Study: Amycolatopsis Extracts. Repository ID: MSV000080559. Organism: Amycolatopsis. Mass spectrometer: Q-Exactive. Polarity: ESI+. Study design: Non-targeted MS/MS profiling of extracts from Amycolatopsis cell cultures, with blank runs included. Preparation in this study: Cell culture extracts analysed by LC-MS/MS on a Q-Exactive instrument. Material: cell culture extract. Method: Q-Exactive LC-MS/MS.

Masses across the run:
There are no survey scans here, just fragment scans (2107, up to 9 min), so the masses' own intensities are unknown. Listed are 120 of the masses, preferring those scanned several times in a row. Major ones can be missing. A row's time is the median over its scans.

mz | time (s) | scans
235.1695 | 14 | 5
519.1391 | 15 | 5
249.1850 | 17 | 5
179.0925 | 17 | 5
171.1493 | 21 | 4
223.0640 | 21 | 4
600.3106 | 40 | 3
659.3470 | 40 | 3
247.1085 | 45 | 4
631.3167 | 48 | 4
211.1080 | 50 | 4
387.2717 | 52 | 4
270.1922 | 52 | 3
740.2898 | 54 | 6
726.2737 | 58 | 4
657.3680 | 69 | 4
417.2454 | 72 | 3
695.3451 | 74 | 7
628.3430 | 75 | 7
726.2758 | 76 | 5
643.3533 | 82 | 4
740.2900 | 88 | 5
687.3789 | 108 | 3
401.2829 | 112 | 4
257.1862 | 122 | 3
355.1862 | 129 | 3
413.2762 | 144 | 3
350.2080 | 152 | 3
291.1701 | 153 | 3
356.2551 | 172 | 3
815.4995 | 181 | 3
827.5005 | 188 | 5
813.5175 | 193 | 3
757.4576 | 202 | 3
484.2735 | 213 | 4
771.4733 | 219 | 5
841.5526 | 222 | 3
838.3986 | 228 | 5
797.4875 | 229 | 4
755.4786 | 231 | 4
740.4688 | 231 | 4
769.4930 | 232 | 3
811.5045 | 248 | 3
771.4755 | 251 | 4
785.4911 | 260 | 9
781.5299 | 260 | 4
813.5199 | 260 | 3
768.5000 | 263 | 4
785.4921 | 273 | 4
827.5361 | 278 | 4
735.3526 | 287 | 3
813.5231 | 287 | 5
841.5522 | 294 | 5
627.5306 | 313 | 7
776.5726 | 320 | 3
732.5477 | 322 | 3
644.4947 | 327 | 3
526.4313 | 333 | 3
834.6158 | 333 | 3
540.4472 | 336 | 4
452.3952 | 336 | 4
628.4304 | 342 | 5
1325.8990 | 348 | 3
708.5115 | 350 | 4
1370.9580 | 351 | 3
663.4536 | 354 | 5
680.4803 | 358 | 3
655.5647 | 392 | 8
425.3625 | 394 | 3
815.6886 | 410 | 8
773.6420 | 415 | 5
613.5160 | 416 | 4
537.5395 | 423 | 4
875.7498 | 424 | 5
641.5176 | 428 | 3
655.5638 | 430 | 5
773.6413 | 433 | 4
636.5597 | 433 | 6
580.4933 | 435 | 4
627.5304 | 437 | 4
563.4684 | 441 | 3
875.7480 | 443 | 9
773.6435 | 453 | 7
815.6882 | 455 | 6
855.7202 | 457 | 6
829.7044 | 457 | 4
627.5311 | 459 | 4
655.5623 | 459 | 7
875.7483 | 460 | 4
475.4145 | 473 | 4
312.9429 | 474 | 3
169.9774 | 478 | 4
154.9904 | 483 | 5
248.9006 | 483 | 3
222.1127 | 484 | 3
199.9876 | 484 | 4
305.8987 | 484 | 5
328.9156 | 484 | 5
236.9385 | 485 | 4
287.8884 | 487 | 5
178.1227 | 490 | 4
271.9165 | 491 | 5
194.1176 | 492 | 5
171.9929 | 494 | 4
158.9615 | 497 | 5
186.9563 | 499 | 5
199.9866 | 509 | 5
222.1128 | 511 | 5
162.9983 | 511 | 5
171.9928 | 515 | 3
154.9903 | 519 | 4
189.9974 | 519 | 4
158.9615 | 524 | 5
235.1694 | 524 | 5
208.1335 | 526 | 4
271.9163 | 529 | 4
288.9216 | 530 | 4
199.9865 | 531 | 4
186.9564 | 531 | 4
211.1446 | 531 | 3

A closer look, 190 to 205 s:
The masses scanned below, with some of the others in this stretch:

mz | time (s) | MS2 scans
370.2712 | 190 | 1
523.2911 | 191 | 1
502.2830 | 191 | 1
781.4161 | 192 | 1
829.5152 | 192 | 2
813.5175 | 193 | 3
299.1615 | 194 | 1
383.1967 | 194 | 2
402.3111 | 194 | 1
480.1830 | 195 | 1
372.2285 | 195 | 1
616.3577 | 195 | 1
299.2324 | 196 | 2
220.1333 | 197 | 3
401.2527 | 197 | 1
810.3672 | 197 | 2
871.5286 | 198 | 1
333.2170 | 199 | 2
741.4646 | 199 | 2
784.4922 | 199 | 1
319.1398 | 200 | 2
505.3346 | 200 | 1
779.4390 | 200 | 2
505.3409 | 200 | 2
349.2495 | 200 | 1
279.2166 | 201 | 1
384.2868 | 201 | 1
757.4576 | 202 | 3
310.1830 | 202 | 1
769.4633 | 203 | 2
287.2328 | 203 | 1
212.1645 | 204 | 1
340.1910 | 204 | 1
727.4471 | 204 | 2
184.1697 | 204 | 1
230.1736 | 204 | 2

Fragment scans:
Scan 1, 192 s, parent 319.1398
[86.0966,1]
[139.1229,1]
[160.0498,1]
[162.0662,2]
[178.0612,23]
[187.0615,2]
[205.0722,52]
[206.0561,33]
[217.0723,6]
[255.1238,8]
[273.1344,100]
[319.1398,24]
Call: C15H19N4O4+; most likely C15H18N4O4 as [M+H]+. No structure assigned. Class: Carboxylic acids and derivatives.
Assigned peaks: 178.0612 C8H8N3O2+ (loss of C7H11NO2) | 205.0722 C9H9N4O2+ (loss of C6H10O2) | 206.0561 C9H8N3O3+ (loss of C6H11NO) | 217.0723 C10H9N4O2+ (loss of C5H10O2) | 255.1238 C14H15N4O+ (loss of CH2O2 + H2O) | 273.1344 C14H17N4O2+ (loss of CH2O2) | 319.1398 precursor
Chance of each structure for C15H18N4O4 [M+H]+: CCC(C)C(NC(=O)c1ccc2nc(C)[nH]c(=O)c2n1)C(=O)O (in silico): 0.15 | none of these: 0.85

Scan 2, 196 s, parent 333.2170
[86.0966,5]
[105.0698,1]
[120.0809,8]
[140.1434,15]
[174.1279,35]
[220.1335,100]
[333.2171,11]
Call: Ranked ion formulas (unconfirmed): C19H29N2O3+ 0.90. If right, neutral C19H28N2O3, [M+H]+. Assuming C19H29N2O3+: fragment formulas: 220.1335 C13H18NO2+, 174.1279 C12H16N+, 140.1434 C9H18N+, 120.0809 C8H10N+, 86.0966 C5H12N+.

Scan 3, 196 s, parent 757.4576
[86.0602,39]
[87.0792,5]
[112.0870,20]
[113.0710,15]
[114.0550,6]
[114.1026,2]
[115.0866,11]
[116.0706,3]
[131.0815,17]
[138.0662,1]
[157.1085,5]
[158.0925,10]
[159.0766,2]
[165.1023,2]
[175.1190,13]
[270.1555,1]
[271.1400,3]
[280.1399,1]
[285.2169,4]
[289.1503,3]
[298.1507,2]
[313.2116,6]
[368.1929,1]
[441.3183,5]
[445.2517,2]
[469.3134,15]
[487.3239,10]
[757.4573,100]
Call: Small ions: 159.0766 C6H11N2O3+, 131.0815 C5H11N2O2+, 116.0706 C5H10NO2+, 115.0866 C5H11N2O+, 114.0550 C5H8NO2+, 113.0710 C5H9N2O+, 86.0602 C4H8NO+.

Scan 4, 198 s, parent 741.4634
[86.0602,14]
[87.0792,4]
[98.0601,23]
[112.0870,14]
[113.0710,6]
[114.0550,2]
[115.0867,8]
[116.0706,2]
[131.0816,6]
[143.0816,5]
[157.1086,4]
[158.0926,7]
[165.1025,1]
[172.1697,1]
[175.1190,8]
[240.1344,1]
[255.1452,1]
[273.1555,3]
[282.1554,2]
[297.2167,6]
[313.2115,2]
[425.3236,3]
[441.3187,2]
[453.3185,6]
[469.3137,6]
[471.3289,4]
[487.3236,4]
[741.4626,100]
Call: Small ions: 143.0816 C6H11N2O2+, 131.0816 C5H11N2O2+, 116.0706 C5H10NO2+, 115.0867 C5H11N2O+, 114.0550 C5H8NO2+, 113.0710 C5H9N2O+, 86.0602 C4H8NO+.

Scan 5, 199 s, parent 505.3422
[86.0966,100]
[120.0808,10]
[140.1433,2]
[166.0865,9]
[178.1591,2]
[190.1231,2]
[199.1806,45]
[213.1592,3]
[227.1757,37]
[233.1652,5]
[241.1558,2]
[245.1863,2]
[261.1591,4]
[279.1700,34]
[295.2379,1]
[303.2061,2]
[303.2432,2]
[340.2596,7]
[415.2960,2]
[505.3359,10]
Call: C27H45N4O5+; most likely C27H44N4O5 as [M+H]+. No structure assigned. Class: Polypeptides.
Assigned peaks: 86.0966 C5H12N+ | 120.0808 C8H10N+ | 166.0865 C9H12NO2+ | 199.1806 C11H23N2O+ | 227.1757 C12H23N2O2+ | 233.1652 C14H21N2O+ | 261.1591 C15H21N2O2+ | 279.1700 C15H23N2O3+ | 340.2596 C18H34N3O3+ (loss of C9H11NO2) | 505.3359 precursor

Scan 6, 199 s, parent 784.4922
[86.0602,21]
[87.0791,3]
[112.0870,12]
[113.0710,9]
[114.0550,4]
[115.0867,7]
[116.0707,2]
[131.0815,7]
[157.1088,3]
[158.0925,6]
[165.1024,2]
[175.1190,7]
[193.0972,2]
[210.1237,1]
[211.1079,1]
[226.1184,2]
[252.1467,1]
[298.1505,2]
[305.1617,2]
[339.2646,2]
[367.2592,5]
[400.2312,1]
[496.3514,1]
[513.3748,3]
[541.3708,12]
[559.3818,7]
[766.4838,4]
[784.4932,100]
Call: Neutral losses: H2O to 766.4838. Small ions: 131.0815 C5H11N2O2+, 116.0707 C5H10NO2+, 115.0867 C5H11N2O+, 114.0550 C5H8NO2+, 113.0710 C5H9N2O+, 86.0602 C4H8NO+.

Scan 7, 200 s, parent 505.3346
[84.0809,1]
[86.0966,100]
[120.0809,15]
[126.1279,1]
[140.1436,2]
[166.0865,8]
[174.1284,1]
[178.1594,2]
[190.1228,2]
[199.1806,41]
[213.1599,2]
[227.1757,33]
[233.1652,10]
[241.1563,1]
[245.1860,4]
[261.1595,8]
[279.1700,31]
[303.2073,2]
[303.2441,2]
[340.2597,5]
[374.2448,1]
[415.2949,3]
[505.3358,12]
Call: [M+H]+ of C27H44N4O5; a weak lead is CC(C)CC(N)C(=O)NC(CC(C)C)C(=O)NC(CC(C)C)C(=O)NC(Cc1ccccc1)C(=O)O or something close to it. Class: Polypeptides.
Assigned peaks: 86.0966 C5H12N+ | 120.0809 C8H10N+ | 166.0865 C9H12NO2+ | 199.1806 C11H23N2O+ | 227.1757 C12H23N2O2+ | 233.1652 C14H21N2O+ | 245.1860 C12H25N2O3+ | 261.1595 C15H21N2O2+ | 279.1700 C15H23N2O3+ | 340.2597 C18H34N3O3+ (loss of C9H11NO2) | 505.3358 precursor
Chance of each structure for C27H44N4O5 [M+H]+: CC(C)CC(N)C(=O)NC(CC(C)C)C(=O)NC(CC(C)C)C(=O)NC(Cc1ccccc1)C(=O)O: 0.16 | CCC(C)C(N)C(=O)NC(C(=O)NC(C(=O)NC(Cc1ccccc1)C(=O)O)C(C)CC)C(C)CC: 0.06 | none of these: 0.78

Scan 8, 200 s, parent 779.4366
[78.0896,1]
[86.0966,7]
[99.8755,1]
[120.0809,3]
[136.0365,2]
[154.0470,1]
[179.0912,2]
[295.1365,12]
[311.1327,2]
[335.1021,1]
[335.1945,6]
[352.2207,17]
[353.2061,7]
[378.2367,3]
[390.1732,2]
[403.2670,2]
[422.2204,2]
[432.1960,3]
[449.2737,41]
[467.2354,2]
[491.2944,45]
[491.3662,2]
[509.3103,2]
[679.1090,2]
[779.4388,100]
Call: Small ions: 120.0809 C8H10N+, 86.0966 C5H12N+. Commonly read as 86.0966 (leucine or isoleucine immonium), though other structures fit.

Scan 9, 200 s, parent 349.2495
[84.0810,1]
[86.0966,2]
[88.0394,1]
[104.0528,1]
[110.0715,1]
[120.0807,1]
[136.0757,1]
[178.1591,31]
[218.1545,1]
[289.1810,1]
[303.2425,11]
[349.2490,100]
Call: [M+H]+ of C20H32N2O3; a weak lead is CCC(C)C(NCC(=O)Nc1c(C(C)C)cccc1C(C)C)C(=O)O or something close to it. Class: Carboxylic acids and derivatives.
Assigned peaks: 86.0966 C5H12N+ | 178.1591 C12H20N+ (loss of C8H13NO3) | 303.2425 C19H31N2O+ (loss of CH2O2) | 349.2490 precursor
Chance of each structure for C20H32N2O3 [M+H]+: CCC(C)C(NCC(=O)Nc1c(C(C)C)cccc1C(C)C)C(=O)O: 0.37 | CC(C)CC(NCC(=O)Nc1c(C(C)C)cccc1C(C)C)C(=O)O (in silico): 0.04 | none of these: 0.59

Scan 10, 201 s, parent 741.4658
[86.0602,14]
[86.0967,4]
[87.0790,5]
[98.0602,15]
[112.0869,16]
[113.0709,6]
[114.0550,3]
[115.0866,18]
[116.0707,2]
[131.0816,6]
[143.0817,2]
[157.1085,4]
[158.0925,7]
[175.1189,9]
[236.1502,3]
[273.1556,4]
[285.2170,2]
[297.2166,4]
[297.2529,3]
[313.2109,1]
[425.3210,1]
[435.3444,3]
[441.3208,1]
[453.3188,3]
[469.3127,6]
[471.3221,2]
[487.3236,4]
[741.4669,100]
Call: Small ions: 143.0817 C6H11N2O2+, 131.0816 C5H11N2O2+, 116.0707 C5H10NO2+, 115.0866 C5H11N2O+, 114.0550 C5H8NO2+, 113.0709 C5H9N2O+, 86.0967 C5H12N+, 86.0602 C4H8NO+. Commonly read as 86.0967 (leucine or isoleucine immonium), though other structures fit.

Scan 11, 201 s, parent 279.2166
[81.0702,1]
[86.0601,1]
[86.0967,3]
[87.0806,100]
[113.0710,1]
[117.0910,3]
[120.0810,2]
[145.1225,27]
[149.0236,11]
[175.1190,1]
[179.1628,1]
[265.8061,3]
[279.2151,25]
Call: Ion formula probably C14H31O5+. This ion alone may not settle the call.
Assigned peaks: 87.0806 C5H11O+ (loss of C9H20O4) | 145.1225 C8H17O2+ (loss of C6H14O3) | 279.2151 precursor

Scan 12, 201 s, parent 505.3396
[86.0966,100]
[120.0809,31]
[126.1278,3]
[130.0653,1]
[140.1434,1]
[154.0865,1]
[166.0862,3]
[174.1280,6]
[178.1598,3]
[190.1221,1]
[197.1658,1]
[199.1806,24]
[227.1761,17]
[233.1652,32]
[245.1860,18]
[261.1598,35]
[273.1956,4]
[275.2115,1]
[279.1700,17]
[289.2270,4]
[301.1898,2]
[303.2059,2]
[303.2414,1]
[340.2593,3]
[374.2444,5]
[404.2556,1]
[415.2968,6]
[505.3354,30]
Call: [M+H]+ of C27H44N4O5; a weak lead is CC(C)CC(N)C(=O)NC(CC(C)C)C(=O)NC(CC(C)C)C(=O)NC(Cc1ccccc1)C(=O)O or something close to it.
Assigned peaks: 86.0966 C5H12N+ | 120.0809 C8H10N+ | 174.1280 C12H16N+ | 199.1806 C11H23N2O+ | 227.1761 C12H23N2O2+ | 233.1652 C14H21N2O+ | 245.1860 C12H25N2O3+ | 261.1598 C15H21N2O2+ | 279.1700 C15H23N2O3+ | 374.2444 C21H32N3O3+ (loss of C6H13NO2) | 415.2968 C25H39N2O3+ (loss of C2H6N2O2) | 505.3354 precursor
Chance of each structure for C27H44N4O5 [M+H]+: CC(C)CC(N)C(=O)NC(CC(C)C)C(=O)NC(CC(C)C)C(=O)NC(Cc1ccccc1)C(=O)O: 0.15 | CCC(C)C(N)C(=O)NC(C(=O)NC(C(=O)NC(Cc1ccccc1)C(=O)O)C(C)CC)C(C)CC: 0.06 | none of these: 0.79

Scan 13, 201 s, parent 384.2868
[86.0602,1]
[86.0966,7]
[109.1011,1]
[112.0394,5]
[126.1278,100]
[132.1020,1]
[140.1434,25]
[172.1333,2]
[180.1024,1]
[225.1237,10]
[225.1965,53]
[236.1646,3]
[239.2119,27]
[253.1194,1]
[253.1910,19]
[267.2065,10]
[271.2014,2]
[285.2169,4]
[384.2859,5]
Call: C20H38N3O4+; most likely C20H37N3O4 as [M+H]+. No structure assigned. Class: Carboxylic acids and derivatives.
Assigned peaks: 86.0966 C5H12N+ | 112.0394 C5H6NO2+ | 126.1278 C8H16N+ | 140.1434 C9H18N+ | 225.1237 C11H17N2O3+ (loss of C9H21NO) | 225.1965 C13H25N2O+ (loss of C7H13NO3) | 239.2119 C14H27N2O+ (loss of C6H11NO3) | 253.1910 C14H25N2O2+ (loss of C6H13NO2) | 267.2065 C15H27N2O2+ (loss of C5H11NO2) | 384.2859 precursor

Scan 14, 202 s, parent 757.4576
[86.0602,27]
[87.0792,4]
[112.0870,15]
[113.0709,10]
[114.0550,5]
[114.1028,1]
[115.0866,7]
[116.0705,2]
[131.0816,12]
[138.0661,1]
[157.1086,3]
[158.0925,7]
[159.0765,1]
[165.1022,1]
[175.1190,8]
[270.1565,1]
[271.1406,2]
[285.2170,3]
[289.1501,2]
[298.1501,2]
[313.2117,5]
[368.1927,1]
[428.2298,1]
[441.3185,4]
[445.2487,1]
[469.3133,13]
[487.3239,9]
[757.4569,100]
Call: Small ions: 138.0661 C6H8N3O+, 131.0816 C5H11N2O2+, 116.0705 C5H10NO2+, 115.0866 C5H11N2O+, 114.0550 C5H8NO2+, 113.0709 C5H9N2O+, 86.0602 C4H8NO+.

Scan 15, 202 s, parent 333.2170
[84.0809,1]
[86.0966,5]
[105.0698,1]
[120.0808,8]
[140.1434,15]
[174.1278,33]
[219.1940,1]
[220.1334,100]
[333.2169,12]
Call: Ranked ion formulas (unconfirmed): C19H29N2O3+ 0.89. If right, neutral C19H28N2O3, [M+H]+. Assuming C19H29N2O3+: fragments: 220.1334 C13H18NO2+, 174.1278 C12H16N+, 140.1434 C9H18N+, 120.0808 C8H10N+, 86.0966 C5H12N+.

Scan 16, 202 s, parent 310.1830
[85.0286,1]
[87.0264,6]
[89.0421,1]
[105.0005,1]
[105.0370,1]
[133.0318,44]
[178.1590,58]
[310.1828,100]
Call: Ranked ion formulas (unconfirmed): C17H28NO2S+ 0.85. If right, neutral C17H27NO2S, [M+H]+. Assuming C17H28NO2S+: assigned product ions: 178.1590 C12H20N+, 133.0318 C5H9O2S+, 87.0264 C4H7S+.

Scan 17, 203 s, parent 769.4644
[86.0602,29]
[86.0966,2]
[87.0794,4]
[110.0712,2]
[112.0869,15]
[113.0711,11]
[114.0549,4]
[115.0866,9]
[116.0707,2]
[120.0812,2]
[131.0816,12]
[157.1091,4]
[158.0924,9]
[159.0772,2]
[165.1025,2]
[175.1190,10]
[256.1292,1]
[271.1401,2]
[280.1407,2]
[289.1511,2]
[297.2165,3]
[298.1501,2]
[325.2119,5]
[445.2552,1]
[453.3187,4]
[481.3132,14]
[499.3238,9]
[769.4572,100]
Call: Small ions: 131.0816 C5H11N2O2+, 120.0812 C8H10N+, 116.0707 C5H10NO2+, 115.0866 C5H11N2O+, 114.0549 C5H8NO2+, 113.0711 C5H9N2O+, 110.0712 C5H8N3+, 86.0966 C5H12N+, 86.0602 C4H8NO+.

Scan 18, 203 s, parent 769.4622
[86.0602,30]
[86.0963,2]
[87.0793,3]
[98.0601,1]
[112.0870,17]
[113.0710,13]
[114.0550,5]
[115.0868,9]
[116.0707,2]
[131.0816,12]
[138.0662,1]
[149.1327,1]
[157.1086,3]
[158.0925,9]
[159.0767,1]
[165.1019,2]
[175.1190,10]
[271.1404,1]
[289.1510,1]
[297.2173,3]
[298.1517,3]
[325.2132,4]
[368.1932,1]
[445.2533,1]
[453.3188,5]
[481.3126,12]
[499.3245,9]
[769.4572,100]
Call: Small ions: 131.0816 C5H11N2O2+, 116.0707 C5H10NO2+, 115.0868 C5H11N2O+, 114.0550 C5H8NO2+, 113.0710 C5H9N2O+, 86.0963 C5H12N+, 86.0602 C4H8NO+.

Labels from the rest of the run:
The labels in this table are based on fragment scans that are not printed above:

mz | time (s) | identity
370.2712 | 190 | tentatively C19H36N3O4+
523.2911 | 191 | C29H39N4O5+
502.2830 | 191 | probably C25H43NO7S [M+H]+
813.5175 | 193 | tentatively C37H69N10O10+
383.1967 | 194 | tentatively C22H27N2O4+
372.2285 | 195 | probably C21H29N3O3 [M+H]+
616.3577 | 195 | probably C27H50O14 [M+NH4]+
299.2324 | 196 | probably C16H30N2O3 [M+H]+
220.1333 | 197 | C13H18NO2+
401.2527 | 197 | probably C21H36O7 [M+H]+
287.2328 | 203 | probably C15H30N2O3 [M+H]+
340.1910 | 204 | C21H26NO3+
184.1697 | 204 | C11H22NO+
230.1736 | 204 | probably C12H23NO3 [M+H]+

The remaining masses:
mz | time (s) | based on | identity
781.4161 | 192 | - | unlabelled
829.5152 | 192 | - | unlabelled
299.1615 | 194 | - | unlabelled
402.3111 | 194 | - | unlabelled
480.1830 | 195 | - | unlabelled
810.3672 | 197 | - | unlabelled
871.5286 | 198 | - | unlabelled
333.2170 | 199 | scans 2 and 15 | unlabelled
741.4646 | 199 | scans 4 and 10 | unlabelled
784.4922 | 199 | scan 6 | unlabelled
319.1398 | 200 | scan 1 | probably C15H18N4O4 [M+H]+
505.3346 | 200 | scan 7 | tentatively CC(C)CC(N)C(=O)NC(CC(C)C)C(=O)NC(CC(C)C)C(=O)NC(Cc1ccccc1)C(=O)O or an isomer, C27H44N4O5 [M+H]+
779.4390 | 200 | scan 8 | unlabelled
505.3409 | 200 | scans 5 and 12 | tentatively CC(C)CC(N)C(=O)NC(CC(C)C)C(=O)NC(CC(C)C)C(=O)NC(Cc1ccccc1)C(=O)O or an isomer, C27H44N4O5 [M+H]+
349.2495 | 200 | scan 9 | tentatively CCC(C)C(NCC(=O)Nc1c(C(C)C)cccc1C(C)C)C(=O)O or an isomer, C20H32N2O3 [M+H]+
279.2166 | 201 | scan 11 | tentatively C14H31O5+
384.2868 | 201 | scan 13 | probably C20H37N3O4 [M+H]+
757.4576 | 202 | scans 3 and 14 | unlabelled
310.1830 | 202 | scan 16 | unlabelled
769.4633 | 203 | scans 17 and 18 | unlabelled
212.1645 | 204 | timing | probably [M+H-H2O]+ of the molecule that gives 230.1736 (C12H23NO3)
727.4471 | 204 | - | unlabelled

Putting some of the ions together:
- At 204 s, 2 masses probably come from one molecule, C12H23NO3: 230.1736 [M+H]+ and 212.1645 [M+H-H2O]+.